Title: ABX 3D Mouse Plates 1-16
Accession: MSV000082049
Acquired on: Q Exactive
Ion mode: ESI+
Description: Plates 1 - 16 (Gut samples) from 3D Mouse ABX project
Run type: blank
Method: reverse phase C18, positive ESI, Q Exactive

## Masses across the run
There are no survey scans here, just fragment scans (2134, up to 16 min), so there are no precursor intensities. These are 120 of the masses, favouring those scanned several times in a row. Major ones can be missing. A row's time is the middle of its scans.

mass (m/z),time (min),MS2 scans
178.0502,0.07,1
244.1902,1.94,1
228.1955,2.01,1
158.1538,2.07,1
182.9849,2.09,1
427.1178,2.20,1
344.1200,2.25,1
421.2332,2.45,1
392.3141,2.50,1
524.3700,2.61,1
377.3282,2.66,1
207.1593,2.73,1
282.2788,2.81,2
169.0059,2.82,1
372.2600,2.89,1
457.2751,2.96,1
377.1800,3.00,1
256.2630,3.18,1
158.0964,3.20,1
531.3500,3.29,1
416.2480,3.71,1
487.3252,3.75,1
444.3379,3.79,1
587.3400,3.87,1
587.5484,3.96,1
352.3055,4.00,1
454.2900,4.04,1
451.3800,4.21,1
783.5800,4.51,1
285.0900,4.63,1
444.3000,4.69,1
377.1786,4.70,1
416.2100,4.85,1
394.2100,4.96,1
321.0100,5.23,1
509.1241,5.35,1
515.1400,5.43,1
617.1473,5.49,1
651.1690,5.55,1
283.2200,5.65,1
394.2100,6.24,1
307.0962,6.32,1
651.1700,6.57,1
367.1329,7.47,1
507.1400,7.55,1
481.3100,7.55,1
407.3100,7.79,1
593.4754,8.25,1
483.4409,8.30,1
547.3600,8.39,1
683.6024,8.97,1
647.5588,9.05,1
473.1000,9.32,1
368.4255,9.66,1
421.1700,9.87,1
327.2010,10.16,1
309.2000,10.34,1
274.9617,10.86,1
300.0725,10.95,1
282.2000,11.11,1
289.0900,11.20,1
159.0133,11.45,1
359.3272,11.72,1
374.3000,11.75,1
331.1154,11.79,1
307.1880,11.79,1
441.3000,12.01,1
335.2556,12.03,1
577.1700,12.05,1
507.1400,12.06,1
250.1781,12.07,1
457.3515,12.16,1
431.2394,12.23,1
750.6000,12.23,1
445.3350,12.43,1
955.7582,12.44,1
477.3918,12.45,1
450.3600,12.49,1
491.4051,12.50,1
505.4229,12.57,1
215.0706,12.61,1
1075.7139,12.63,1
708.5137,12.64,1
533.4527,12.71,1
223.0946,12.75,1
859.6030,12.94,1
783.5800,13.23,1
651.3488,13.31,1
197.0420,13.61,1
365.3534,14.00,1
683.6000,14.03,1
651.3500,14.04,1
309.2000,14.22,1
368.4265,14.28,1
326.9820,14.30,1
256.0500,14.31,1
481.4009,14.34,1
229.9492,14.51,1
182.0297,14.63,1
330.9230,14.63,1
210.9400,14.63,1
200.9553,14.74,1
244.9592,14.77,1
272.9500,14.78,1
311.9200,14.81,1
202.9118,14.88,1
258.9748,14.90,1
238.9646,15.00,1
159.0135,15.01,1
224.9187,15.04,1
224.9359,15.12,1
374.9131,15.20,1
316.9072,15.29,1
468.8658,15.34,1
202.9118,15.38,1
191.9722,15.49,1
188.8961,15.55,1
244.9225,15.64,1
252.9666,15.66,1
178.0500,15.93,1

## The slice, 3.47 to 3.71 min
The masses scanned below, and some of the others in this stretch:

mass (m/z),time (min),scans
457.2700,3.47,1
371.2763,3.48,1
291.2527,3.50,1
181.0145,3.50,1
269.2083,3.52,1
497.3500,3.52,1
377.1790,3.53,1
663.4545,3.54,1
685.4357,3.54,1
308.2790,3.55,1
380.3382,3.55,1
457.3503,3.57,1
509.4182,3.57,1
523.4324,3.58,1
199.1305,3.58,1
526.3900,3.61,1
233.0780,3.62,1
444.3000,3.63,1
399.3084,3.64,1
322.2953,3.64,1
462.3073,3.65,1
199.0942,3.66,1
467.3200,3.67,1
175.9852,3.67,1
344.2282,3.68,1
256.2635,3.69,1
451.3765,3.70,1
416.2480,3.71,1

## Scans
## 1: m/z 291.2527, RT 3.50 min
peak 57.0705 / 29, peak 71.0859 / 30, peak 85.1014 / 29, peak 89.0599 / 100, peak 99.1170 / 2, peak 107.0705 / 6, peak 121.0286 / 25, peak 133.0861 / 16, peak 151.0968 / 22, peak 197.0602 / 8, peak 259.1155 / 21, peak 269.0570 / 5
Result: [M+H]+ of C16H34O4; a weak lead is 2-[2-(2-decoxyethoxy)ethoxy]ethanol, CCCCCCCCCCOCCOCCOCCO or something close to it. Estimated probability 0.52. Class: Organooxygen compounds.
Annotated peaks: 151.0968 C6H15O4+; 107.0705 C4H11O3+; 85.1014 C6H13+; 71.0859 C5H11+; 57.0705 C4H9+
Structure candidates for C16H34O4 [M+H]+, most likely first: 2-[2-(2-decoxyethoxy)ethoxy]ethanol, CCCCCCCCCCOCCOCCOCCO (32%); 2-[2-(2-decan-2-yloxyethoxy)ethoxy]ethanol, CCCCCCCCC(C)OCCOCCOCCO (4%); something else (64%)

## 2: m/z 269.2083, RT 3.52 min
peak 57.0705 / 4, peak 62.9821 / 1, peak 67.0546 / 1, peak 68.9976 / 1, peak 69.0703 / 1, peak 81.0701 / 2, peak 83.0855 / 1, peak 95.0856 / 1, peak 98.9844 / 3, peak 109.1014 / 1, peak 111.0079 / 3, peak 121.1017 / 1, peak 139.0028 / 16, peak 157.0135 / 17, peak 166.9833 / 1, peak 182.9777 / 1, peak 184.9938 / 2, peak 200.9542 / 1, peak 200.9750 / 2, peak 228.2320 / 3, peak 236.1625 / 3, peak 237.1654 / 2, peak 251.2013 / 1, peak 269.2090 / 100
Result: By mass alone: 69.0703 C5H9+, 57.0705 C4H9+. Formula: undetermined. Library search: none.

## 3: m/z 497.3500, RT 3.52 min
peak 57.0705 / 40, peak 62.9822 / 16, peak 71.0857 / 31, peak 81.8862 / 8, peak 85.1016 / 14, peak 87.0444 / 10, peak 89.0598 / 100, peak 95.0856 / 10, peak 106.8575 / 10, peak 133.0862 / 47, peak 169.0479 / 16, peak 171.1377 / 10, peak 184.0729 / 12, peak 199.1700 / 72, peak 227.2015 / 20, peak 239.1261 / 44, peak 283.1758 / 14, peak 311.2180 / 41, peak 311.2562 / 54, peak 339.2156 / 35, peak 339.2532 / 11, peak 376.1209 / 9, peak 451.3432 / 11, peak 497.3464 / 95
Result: Mass differences fit CH2O2 to 451.3432. By mass alone: 95.0856 C7H11+, 89.0598 C4H9O2+, 87.0444 C4H7O2+, 85.1016 C6H13+, 71.0857 C5H11+, 57.0705 C4H9+. Formula: undetermined. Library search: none.

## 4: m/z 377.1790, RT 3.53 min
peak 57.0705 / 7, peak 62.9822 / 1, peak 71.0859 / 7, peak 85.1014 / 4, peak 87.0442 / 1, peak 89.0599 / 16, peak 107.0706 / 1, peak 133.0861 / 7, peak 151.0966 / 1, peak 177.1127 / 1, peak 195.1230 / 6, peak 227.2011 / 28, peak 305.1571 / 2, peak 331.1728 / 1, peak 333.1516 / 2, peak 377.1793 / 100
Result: By mass alone: 107.0706 C4H11O3+, 89.0599 C4H9O2+, 85.1014 C6H13+, 71.0859 C5H11+, 57.0705 C4H9+. Candidate ion formulas, none certain: C17H29O9+ 0.34; C15H30NaO9+ 0.33. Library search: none.

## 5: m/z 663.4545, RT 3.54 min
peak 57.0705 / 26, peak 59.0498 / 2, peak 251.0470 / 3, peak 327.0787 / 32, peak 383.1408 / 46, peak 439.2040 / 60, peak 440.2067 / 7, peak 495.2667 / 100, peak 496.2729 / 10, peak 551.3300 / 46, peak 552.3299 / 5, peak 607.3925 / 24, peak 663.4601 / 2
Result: Likely Tris(2,4-di-tert-butylphenyl)phosphate, CC(C)(C)c1ccc(OP(=O)(Oc2ccc(C(C)(C)C)cc2C(C)(C)C)Oc2ccc(C(C)(C)C)cc2C(C)(C)C)c(C(C)(C)C)c1 or a close isomer (C42H63O4P, [M+H]+). Estimated probability 0.73. Class: Organic phosphoric acids and derivatives.
Annotated peaks: 663.4601 precursor; 607.3925 C38H56O4P+; 551.3300 C34H48O4P+; 495.2667 C30H40O4P+; 439.2040 C26H32O4P+; 383.1408 C22H24O4P+; 327.0787 C18H16O4P+; 57.0705 C4H9+
Structure candidates for C42H63O4P [M+H]+, most likely first: Tris(2,4-di-tert-butylphenyl)phosphate, CC(C)(C)c1ccc(OP(=O)(Oc2ccc(C(C)(C)C)cc2C(C)(C)C)Oc2ccc(C(C)(C)C)cc2C(C)(C)C)c(C(C)(C)C)c1 (41%); something else (59%)

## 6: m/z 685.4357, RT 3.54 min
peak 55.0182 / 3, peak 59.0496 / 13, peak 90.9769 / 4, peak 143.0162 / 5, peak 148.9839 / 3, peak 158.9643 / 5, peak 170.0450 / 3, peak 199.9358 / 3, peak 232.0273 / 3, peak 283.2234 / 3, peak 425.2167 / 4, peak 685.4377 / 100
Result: Composition C42H63NaO4P+; not identified further. This ion alone may not settle the call.

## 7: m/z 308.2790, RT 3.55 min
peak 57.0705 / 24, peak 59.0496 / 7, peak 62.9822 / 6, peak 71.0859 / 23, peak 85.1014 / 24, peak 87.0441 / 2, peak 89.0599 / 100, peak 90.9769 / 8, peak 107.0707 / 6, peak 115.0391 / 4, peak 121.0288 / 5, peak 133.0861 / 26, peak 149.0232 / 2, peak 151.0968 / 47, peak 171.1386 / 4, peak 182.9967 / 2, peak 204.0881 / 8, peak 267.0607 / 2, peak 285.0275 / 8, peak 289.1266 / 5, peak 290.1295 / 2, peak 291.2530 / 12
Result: Comes out with scan 1, and the two masses fit one molecule, C16H34O4, as [M+H]+ there and [M+NH4]+ here. That would make the ion C16H38NO4+.
Annotated peaks: 291.2530 C16H35O4+; 151.0968 C6H15O4+; 107.0707 C4H11O3+; 85.1014 C6H13+; 71.0859 C5H11+; 59.0496 C3H7O+; 57.0705 C4H9+
Structure candidates for C16H34O4 [M+NH4]+, most likely first: 2-[2-(2-decoxyethoxy)ethoxy]ethanol, CCCCCCCCCCOCCOCCOCCO (49%); 2-[2-[2-(8-methylnonoxy)ethoxy]ethoxy]ethanol, CC(C)CCCCCCCOCCOCCOCCO (14%); 2-[2-[2-(3-methylnonoxy)ethoxy]ethoxy]ethanol, CCCCCCC(C)CCOCCOCCOCCO (6%); 2-[2-[2-(7-methylnonoxy)ethoxy]ethoxy]ethanol, CCC(C)CCCCCCOCCOCCOCCO (4%); something else (27%)

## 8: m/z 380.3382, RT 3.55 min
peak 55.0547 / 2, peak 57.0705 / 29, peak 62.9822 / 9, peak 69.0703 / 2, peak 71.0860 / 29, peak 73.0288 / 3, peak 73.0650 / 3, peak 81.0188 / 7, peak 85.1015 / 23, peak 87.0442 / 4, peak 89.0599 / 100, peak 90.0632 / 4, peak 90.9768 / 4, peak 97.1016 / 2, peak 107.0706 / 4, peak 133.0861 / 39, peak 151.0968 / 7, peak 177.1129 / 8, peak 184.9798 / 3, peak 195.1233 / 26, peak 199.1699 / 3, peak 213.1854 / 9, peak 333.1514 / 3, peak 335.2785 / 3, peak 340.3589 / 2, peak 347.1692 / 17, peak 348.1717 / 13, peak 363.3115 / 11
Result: Likely 3,6,9,12-Tetraoxatetracosan-1-ol, CCCCCCCCCCCCOCCOCCOCCOCCO or a close isomer (C20H42O5, [M+NH4]+). Estimated probability 0.78.
Annotated peaks: 363.3115 C20H43O5+; 195.1233 C8H19O5+; 151.0968 C6H15O4+; 107.0706 C4H11O3+; 85.1015 C6H13+; 71.0860 C5H11+; 57.0705 C4H9+

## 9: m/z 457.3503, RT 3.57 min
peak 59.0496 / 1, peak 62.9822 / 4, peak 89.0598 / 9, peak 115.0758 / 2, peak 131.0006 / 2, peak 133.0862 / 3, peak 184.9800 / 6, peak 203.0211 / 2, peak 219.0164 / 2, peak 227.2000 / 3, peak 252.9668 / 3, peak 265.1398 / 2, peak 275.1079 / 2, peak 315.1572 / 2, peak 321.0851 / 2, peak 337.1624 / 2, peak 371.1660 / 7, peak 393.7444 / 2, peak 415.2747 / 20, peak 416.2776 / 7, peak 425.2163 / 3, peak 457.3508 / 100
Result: By mass alone: 89.0598 C4H9O2+, 59.0496 C3H7O+. Formula: undetermined. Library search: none.

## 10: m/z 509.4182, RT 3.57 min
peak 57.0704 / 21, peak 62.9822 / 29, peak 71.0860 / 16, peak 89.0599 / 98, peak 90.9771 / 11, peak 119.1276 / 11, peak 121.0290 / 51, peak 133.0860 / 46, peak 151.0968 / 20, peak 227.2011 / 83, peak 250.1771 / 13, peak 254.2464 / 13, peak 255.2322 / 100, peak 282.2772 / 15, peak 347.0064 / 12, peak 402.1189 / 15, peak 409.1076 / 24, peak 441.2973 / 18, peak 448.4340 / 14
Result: By mass alone: 89.0599 C4H9O2+, 71.0860 C5H11+, 57.0704 C4H9+. Formula: undetermined. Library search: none.

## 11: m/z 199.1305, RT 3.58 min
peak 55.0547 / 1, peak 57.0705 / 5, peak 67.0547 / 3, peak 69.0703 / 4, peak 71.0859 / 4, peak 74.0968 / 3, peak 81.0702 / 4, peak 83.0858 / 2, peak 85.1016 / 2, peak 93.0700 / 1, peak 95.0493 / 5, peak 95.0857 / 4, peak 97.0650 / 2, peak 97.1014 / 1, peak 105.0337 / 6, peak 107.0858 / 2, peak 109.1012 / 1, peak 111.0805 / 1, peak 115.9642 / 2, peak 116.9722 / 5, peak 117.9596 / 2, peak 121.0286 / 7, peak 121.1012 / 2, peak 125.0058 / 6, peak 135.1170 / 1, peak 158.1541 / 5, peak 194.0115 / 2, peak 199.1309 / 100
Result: By mass alone: 85.1016 C6H13+, 74.0968 C4H12N+, 71.0859 C5H11+, 57.0705 C4H9+. Formula: undetermined. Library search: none.

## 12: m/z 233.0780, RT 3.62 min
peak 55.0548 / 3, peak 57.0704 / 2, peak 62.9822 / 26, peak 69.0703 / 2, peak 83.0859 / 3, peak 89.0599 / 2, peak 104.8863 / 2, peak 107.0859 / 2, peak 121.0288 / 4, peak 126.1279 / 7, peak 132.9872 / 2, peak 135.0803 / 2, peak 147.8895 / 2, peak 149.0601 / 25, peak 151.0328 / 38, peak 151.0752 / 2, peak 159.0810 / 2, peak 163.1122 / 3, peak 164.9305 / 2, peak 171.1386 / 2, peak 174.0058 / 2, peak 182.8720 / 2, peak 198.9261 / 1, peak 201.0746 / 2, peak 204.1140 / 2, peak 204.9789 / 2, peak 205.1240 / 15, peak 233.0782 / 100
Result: By mass alone: 89.0599 C4H9O2+, 83.0859 C6H11+, 69.0703 C5H9+, 57.0704 C4H9+, 55.0548 C4H7+. Formula: undetermined. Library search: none.

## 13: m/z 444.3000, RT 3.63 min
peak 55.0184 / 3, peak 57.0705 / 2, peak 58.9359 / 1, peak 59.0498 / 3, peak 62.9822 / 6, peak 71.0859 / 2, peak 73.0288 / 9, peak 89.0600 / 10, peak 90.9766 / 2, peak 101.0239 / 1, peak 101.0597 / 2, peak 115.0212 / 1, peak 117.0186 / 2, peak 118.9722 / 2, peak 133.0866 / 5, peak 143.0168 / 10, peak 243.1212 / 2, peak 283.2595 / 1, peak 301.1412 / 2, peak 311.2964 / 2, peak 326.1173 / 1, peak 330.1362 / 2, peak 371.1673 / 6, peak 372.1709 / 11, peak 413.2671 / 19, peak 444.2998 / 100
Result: By mass alone: 133.0866 C6H13O3+, 101.0239 C4H5O3+, 89.0600 C4H9O2+, 73.0288 C3H5O2+, 71.0859 C5H11+, 59.0498 C3H7O+, 57.0705 C4H9+, 55.0184 C3H3O+. Formula: undetermined. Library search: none.

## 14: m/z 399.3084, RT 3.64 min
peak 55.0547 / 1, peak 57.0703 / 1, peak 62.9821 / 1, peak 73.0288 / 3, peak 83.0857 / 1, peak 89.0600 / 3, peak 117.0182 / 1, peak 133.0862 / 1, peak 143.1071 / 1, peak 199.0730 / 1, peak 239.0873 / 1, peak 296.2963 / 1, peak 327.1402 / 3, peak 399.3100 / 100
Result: By mass alone: 89.0600 C4H9O2+, 83.0857 C6H11+, 73.0288 C3H5O2+, 57.0703 C4H9+, 55.0547 C4H7+. Formula: undetermined. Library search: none.

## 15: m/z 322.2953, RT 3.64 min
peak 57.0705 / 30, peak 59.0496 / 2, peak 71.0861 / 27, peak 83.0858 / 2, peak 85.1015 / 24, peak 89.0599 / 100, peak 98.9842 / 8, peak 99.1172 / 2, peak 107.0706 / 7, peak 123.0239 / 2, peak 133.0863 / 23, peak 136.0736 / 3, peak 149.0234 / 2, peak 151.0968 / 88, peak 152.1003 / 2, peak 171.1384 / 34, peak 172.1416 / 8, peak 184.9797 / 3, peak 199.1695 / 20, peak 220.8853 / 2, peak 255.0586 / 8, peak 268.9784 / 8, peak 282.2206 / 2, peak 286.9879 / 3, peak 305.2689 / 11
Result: Likely formula C17H36O4 ([M+NH4]+, ion C17H40NO4+). Estimated probability 0.95.
Annotated peaks: 305.2689 C17H37O4+; 171.1384 C10H19O2+; 151.0968 C6H15O4+; 107.0706 C4H11O3+; 85.1015 C6H13+; 71.0861 C5H11+; 57.0705 C4H9+
Structure candidates for C17H36O4 [M+NH4]+, most likely first: 2-[2-(2-undecoxyethoxy)ethoxy]ethanol, CCCCCCCCCCCOCCOCCOCCO (11%); something else (89%)

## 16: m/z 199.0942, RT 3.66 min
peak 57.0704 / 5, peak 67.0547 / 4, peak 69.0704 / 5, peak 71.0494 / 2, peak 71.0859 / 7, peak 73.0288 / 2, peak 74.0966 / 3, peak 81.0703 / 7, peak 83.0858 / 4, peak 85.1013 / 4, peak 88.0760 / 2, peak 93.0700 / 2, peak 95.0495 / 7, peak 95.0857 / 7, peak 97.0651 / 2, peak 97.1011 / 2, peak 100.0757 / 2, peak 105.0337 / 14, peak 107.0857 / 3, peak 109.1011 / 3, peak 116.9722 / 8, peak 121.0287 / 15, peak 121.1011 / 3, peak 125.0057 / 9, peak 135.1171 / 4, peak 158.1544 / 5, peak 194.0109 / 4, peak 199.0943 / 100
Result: By mass alone: 97.1011 C7H13+, 88.0760 C4H10NO+, 85.1013 C6H13+, 83.0858 C6H11+, 73.0288 C3H5O2+, 71.0859 C5H11+, 69.0704 C5H9+, 57.0704 C4H9+. Formula: undetermined. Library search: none.

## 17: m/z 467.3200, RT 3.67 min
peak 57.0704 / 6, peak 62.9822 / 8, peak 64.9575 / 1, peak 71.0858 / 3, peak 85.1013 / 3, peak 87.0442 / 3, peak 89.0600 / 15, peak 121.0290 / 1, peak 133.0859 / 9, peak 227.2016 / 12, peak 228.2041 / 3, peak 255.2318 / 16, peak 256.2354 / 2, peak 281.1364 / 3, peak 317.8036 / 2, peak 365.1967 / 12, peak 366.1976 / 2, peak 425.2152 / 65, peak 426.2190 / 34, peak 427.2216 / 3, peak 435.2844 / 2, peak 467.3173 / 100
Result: By mass alone: 89.0600 C4H9O2+, 87.0442 C4H7O2+, 57.0704 C4H9+. Formula: undetermined. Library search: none.

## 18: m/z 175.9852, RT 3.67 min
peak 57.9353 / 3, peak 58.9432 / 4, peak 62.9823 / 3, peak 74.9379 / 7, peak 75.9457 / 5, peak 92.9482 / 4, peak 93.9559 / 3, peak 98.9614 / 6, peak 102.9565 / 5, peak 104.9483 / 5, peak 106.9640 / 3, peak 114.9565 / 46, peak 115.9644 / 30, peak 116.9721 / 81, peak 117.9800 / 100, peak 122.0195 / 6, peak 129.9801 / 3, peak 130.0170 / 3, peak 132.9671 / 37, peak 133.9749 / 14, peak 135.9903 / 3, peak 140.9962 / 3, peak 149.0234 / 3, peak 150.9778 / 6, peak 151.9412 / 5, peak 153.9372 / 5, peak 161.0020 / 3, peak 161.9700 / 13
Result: Likely inorganic or metal-containing ion. Estimated probability 0.80.

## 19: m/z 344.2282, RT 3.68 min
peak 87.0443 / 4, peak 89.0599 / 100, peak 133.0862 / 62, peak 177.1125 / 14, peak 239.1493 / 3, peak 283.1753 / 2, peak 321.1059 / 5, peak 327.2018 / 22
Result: [M+NH4]+ of C14H30O8: heptaethylene glycol, OCCOCCOCCOCCOCCOCCOCCO. Estimated probability 0.96. Class: Organooxygen compounds.
Annotated peaks: 327.2018 C14H31O8+; 177.1125 C8H17O4+ (*CCOCCOCCOCCO); 133.0862 C6H13O3+ (*CCOCCOCCO); 89.0599 C4H9O2+ (*CCOCCO)
Structure candidates for C14H30O8 [M+NH4]+, most likely first: heptaethylene glycol, OCCOCCOCCOCCOCCOCCOCCO (96%); something else (4%)

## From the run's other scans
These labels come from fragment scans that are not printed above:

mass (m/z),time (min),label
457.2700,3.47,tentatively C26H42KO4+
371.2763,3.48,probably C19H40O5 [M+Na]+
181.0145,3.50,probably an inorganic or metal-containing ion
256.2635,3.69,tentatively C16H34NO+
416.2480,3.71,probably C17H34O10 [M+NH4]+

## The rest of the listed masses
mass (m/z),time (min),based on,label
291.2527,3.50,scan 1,"tentatively 2-[2-(2-decoxyethoxy)ethoxy]ethanol or an isomer, C16H34O4 [M+H]+, usually a lab contaminant"
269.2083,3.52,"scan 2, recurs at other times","unknown (perhaps background, or a peak's tail)"
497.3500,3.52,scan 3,unknown
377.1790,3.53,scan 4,unknown
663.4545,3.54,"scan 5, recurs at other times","likely Tris(2,4-di-tert-butylphenyl)phosphate or an isomer, C42H63O4P [M+H]+, usually a lab contaminant (perhaps background, or a peak's tail)"
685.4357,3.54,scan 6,probably C42H63NaO4P+
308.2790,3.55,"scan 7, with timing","probably [M+NH4]+ of the molecule that gives 291.2527 (tentatively 2-[2-(2-decoxyethoxy)ethoxy]ethanol or an isomer), usually a lab contaminant"
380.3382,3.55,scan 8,"likely 3,6,9,12-Tetraoxatetracosan-1-ol or an isomer, C20H42O5 [M+NH4]+, usually a lab contaminant"
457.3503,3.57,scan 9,unknown
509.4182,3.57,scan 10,unknown
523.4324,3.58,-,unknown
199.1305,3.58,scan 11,unknown
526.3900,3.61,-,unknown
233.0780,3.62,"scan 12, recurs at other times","unknown (perhaps background, or a peak's tail)"
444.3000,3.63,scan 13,unknown
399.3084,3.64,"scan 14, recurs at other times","unknown (perhaps background, or a peak's tail)"
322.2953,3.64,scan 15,probably C17H36O4 [M+NH4]+
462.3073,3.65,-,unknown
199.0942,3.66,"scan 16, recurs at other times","unknown (perhaps background, or a peak's tail)"
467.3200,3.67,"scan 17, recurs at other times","unknown (perhaps background, or a peak's tail)"
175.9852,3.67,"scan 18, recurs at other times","probably an inorganic or metal-containing ion (perhaps background, or a peak's tail)"
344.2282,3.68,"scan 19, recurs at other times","heptaethylene glycol, C14H30O8 [M+NH4]+, usually a lab contaminant (perhaps background, or a peak's tail)"
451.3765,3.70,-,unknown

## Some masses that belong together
- At 3.50 min, 2 masses probably come from one molecule, tentatively 2-[2-(2-decoxyethoxy)ethoxy]ethanol or an isomer (C16H34O4), usually a lab contaminant: 291.2527 [M+H]+ and 308.2790 [M+NH4]+.